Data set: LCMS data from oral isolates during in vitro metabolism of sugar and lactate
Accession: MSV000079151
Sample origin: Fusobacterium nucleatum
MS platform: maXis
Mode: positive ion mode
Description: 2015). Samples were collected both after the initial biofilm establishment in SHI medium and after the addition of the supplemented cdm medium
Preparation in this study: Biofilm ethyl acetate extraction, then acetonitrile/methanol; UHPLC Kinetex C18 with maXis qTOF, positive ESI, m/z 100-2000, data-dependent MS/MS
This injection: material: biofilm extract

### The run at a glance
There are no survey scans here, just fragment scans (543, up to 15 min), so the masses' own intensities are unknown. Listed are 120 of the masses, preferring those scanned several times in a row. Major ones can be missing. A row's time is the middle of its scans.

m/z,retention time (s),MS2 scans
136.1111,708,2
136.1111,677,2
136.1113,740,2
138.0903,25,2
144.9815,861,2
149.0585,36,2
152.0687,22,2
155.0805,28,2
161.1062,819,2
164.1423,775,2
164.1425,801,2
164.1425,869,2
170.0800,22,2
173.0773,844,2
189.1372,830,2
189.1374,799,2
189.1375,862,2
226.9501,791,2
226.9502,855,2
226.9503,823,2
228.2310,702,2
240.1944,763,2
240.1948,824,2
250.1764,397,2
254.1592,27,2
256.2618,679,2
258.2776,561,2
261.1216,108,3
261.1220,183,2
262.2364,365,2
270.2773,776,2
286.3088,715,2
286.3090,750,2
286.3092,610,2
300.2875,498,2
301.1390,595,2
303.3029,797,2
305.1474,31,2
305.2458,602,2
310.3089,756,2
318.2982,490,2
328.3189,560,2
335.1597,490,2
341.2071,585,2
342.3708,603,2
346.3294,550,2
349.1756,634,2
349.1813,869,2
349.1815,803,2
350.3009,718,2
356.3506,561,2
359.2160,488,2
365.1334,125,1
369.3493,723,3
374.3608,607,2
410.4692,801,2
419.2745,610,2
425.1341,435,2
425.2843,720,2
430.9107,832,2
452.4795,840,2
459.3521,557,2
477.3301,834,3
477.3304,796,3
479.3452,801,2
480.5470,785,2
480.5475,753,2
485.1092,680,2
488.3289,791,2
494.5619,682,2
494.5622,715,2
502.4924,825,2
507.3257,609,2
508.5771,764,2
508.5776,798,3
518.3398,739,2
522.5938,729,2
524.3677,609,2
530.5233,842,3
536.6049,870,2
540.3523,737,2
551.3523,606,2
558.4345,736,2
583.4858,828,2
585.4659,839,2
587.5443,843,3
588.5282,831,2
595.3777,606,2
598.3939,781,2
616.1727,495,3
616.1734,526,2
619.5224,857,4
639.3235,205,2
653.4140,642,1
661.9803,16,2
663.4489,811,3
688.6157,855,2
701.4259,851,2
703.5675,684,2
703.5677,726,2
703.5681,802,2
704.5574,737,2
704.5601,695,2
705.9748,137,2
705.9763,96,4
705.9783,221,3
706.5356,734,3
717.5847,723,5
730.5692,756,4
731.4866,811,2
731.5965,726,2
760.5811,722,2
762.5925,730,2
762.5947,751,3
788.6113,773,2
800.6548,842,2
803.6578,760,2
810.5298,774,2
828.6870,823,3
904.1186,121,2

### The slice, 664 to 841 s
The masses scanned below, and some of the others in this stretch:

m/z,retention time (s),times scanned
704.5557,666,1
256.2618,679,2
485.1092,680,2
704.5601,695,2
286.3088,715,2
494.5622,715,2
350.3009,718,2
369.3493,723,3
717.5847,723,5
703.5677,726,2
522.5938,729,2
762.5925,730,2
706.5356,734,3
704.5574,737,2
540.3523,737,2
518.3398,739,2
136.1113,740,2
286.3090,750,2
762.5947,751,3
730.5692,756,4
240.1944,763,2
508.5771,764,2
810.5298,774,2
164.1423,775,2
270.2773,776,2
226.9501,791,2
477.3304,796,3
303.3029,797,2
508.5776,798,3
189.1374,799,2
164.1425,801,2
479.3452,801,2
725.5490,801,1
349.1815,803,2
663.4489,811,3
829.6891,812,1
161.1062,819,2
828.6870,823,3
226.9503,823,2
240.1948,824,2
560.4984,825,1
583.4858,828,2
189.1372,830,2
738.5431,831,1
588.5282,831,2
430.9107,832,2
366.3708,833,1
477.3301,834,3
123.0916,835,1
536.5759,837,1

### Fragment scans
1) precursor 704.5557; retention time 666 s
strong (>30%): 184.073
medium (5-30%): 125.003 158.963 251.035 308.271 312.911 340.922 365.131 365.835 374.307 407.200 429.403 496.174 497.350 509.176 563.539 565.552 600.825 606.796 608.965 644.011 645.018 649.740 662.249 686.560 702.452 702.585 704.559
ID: Tentative composition C39H79NO7P+. A better scan would help confirm this. (p = 0.73).
Assigned peaks: m/z 374.307 C24H40NO2+; m/z 563.539 C37H71O3+ (C2H8NO4P lost); m/z 704.559 C39H79NO7P+ (precursor)

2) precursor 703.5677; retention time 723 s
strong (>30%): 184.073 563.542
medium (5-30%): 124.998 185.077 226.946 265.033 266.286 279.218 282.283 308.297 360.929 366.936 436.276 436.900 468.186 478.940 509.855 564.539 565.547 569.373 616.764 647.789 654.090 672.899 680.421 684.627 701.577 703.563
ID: Tentative composition C39H78N2O6P+. What was isolated is the M+2 isotope of that ion.

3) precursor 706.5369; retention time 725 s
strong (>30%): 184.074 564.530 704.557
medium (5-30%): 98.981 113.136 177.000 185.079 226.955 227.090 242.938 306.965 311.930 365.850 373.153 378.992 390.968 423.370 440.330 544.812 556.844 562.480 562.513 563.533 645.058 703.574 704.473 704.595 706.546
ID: Level 3: PC 30:0 | C38H76NO8P | [M+H]+.
Assigned peaks: m/z 227.090 C11H15O5+

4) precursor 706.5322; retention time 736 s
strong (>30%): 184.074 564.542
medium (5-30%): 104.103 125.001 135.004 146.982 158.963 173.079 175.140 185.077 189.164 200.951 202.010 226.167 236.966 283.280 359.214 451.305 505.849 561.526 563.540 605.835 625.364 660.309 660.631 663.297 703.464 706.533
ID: A weak lead: PC 30:0, C38H76NO8P, [M+H]+. A better scan would help confirm this. (p = 0.66).
Assigned peaks: m/z 125.001 C2H6O4P+; m/z 146.982 C4H4O4P+; m/z 173.079 C8H13O4+; m/z 189.164 C14H21+; m/z 202.010 C3H9NO7P+; m/z 561.526 C37H69O3+; m/z 563.540 C37H71O3+ (CH6NO5P lost); m/z 706.533 C38H77NO8P+ (precursor)

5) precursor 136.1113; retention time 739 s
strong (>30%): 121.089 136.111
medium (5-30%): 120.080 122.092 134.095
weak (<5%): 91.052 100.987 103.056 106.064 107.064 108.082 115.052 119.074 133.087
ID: Composition C9H14N+; not identified further. (p = 1.00). Likely class: Pyridines and derivatives.
Assigned peaks: m/z 91.052 C7H7+ (C2H7N lost); m/z 106.064 C7H8N+ (C2H6 lost); m/z 108.082 C7H10N+ (C2H4 lost); m/z 120.080 C8H10N+ (CH4 lost); m/z 136.111 C9H14N+ (precursor)

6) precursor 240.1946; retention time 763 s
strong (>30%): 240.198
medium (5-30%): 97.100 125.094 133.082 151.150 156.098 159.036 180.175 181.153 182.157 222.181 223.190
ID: Tentative composition C14H26NO2+. A better scan would help confirm this.

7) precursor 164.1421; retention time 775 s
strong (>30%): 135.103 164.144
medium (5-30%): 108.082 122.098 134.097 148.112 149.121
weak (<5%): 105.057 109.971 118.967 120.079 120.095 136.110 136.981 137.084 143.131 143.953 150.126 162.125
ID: C11H18N+; most likely C11H17N as [M+H]+. No structure assigned. (p = 0.96). Likely class: Pyridines and derivatives.
Assigned peaks: m/z 108.082 C7H10N+ (C4H8 lost); m/z 120.079 C8H10N+ (C3H8 lost); m/z 134.097 C9H12N+ (C2H6 lost); m/z 136.110 C9H14N+ (C2H4 lost); m/z 148.112 C10H14N+ (CH4 lost); m/z 164.144 C11H18N+ (precursor)

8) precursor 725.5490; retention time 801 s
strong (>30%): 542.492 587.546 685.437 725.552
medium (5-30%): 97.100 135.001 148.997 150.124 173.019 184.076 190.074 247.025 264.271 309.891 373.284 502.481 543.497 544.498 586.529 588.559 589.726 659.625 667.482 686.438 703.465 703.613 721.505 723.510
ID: Low-mass fragments fit 97.100 C7H13+.

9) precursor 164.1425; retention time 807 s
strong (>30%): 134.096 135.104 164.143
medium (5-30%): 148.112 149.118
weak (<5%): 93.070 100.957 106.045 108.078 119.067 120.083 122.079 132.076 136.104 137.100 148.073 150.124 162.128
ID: C11H18N+; most likely C11H17N as [M+H]+. No structure assigned. (p = 0.96).
Assigned peaks: m/z 93.070 C7H9+ (C4H9N lost); m/z 134.096 C9H12N+ (C2H6 lost); m/z 148.112 C10H14N+ (CH4 lost); m/z 164.143 C11H18N+ (precursor)

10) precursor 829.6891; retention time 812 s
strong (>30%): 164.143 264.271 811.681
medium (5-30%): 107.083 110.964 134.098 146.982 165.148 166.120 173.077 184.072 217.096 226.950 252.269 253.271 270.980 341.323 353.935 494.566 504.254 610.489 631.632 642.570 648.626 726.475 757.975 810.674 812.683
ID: A weak lead: HexCer 41:2;O3, C47H89NO9, [M+NH4]+. (p = 0.58).
Assigned peaks: m/z 164.143 C11H18N+; m/z 166.120 C10H16NO+; m/z 217.096 C12H13N2O2+; m/z 252.269 C17H34N+; m/z 264.271 C18H34N+; m/z 341.323 C25H41+; m/z 494.566 C34H72N+; m/z 610.489 C32H68NO9+; m/z 631.632 C43H83O2+ (C4H10N2O7 lost); m/z 642.570 C38H76NO6+ (C9H17NO3 lost); m/z 648.626 C42H82NO3+ (C5H11NO6 lost); m/z 811.681 C47H91N2O8+ (H2O lost)

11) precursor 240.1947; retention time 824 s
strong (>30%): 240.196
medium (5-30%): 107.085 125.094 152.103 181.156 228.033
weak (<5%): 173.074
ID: Tentative composition C14H26NO2+. A better scan would help confirm this. (p = 0.68).
Assigned peaks: m/z 107.085 C8H11+ (C6H15NO2 lost); m/z 125.094 C8H13O+ (C6H13NO lost); m/z 181.156 C12H21O+ (C2H5NO lost); m/z 240.196 C14H26NO2+ (precursor)

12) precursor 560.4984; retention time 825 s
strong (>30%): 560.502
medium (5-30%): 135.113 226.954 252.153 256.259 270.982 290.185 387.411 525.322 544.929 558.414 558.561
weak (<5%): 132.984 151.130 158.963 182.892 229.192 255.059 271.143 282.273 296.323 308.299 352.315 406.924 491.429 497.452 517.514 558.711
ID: Tentative composition C34H67NNaO3+. Another ion of the same compound would help confirm this.

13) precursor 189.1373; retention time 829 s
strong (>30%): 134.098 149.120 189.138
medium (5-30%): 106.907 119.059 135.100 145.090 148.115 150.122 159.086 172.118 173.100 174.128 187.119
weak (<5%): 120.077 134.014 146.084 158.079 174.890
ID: Composition C12H17N2+; not identified further. A better scan would help confirm this. (p = 0.96).
Assigned peaks: m/z 119.059 C7H7N2+ (C5H10 lost); m/z 134.098 C9H12N+ (C3H5N lost); m/z 189.138 C12H17N2+ (precursor)

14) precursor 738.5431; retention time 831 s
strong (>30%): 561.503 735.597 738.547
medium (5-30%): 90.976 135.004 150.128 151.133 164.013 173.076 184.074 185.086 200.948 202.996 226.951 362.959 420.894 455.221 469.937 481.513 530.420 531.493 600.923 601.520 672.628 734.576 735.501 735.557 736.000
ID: Tentative composition C40H78NNaO7P+. Another ion of the same compound would help confirm this.

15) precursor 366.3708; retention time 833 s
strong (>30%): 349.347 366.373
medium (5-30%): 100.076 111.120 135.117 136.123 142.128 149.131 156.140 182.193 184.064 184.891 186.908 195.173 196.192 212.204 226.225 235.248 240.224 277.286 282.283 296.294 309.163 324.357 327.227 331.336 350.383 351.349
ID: Tentative composition C24H48NO+. A better scan would help confirm this.

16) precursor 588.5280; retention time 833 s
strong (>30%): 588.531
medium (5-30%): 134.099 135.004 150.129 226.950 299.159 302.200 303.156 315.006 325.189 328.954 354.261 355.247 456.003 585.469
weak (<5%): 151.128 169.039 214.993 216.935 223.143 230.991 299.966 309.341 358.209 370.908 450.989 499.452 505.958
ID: Tentative composition C36H71NNaO3+. Another ion of the same compound would help confirm this.

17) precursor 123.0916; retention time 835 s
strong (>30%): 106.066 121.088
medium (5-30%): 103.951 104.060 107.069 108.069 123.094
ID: Composition C7H11N2+; not identified further. A better scan would help confirm this.

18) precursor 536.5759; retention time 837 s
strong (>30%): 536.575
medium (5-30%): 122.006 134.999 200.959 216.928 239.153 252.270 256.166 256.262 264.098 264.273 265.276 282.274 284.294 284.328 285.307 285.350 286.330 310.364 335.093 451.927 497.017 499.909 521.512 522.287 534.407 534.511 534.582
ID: Tentative composition C36H74NO+. A better scan would help confirm this.

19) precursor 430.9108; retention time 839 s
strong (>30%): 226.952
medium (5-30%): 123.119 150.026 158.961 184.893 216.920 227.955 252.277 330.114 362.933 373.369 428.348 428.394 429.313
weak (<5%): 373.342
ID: Likely salt cluster ion. (p = 0.80)

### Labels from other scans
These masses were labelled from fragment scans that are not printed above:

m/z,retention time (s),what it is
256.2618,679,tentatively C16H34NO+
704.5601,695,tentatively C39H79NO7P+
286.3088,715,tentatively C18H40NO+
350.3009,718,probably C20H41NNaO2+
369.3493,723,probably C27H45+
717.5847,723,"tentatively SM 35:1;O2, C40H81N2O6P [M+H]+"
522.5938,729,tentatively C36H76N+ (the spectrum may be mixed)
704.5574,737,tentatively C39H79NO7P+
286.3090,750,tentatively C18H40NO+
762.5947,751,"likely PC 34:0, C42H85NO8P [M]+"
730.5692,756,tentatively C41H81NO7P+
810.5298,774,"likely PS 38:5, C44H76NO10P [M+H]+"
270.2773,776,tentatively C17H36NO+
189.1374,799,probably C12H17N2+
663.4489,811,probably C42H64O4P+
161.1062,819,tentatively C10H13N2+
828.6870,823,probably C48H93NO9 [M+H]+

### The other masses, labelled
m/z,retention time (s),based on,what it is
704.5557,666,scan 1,tentatively C39H79NO7P+
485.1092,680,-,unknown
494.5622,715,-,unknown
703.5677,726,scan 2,perhaps an isotope peak of C39H78N2O6P+
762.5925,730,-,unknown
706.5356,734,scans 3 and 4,"PC 30:0, C38H76NO8P [M+H]+"
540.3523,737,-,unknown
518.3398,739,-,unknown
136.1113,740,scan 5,C9H14N+
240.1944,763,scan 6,tentatively C14H26NO2+
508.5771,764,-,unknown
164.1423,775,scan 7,probably C11H17N [M+H]+
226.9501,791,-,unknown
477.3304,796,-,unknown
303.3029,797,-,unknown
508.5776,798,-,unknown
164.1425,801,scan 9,probably C11H17N [M+H]+
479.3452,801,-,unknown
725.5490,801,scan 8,unknown
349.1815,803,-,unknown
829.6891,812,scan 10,"tentatively HexCer 41:2;O3, C47H89NO9 [M+NH4]+"
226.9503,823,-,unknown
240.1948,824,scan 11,tentatively C14H26NO2+
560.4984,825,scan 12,tentatively C34H67NNaO3+
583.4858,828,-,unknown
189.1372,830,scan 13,probably C12H17N2+
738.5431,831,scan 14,tentatively C40H78NNaO7P+
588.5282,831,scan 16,tentatively C36H71NNaO3+
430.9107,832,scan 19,probably a salt cluster ion
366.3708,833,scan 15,tentatively C24H48NO+
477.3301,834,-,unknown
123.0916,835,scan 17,probably C7H11N2+
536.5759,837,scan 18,tentatively C36H74NO+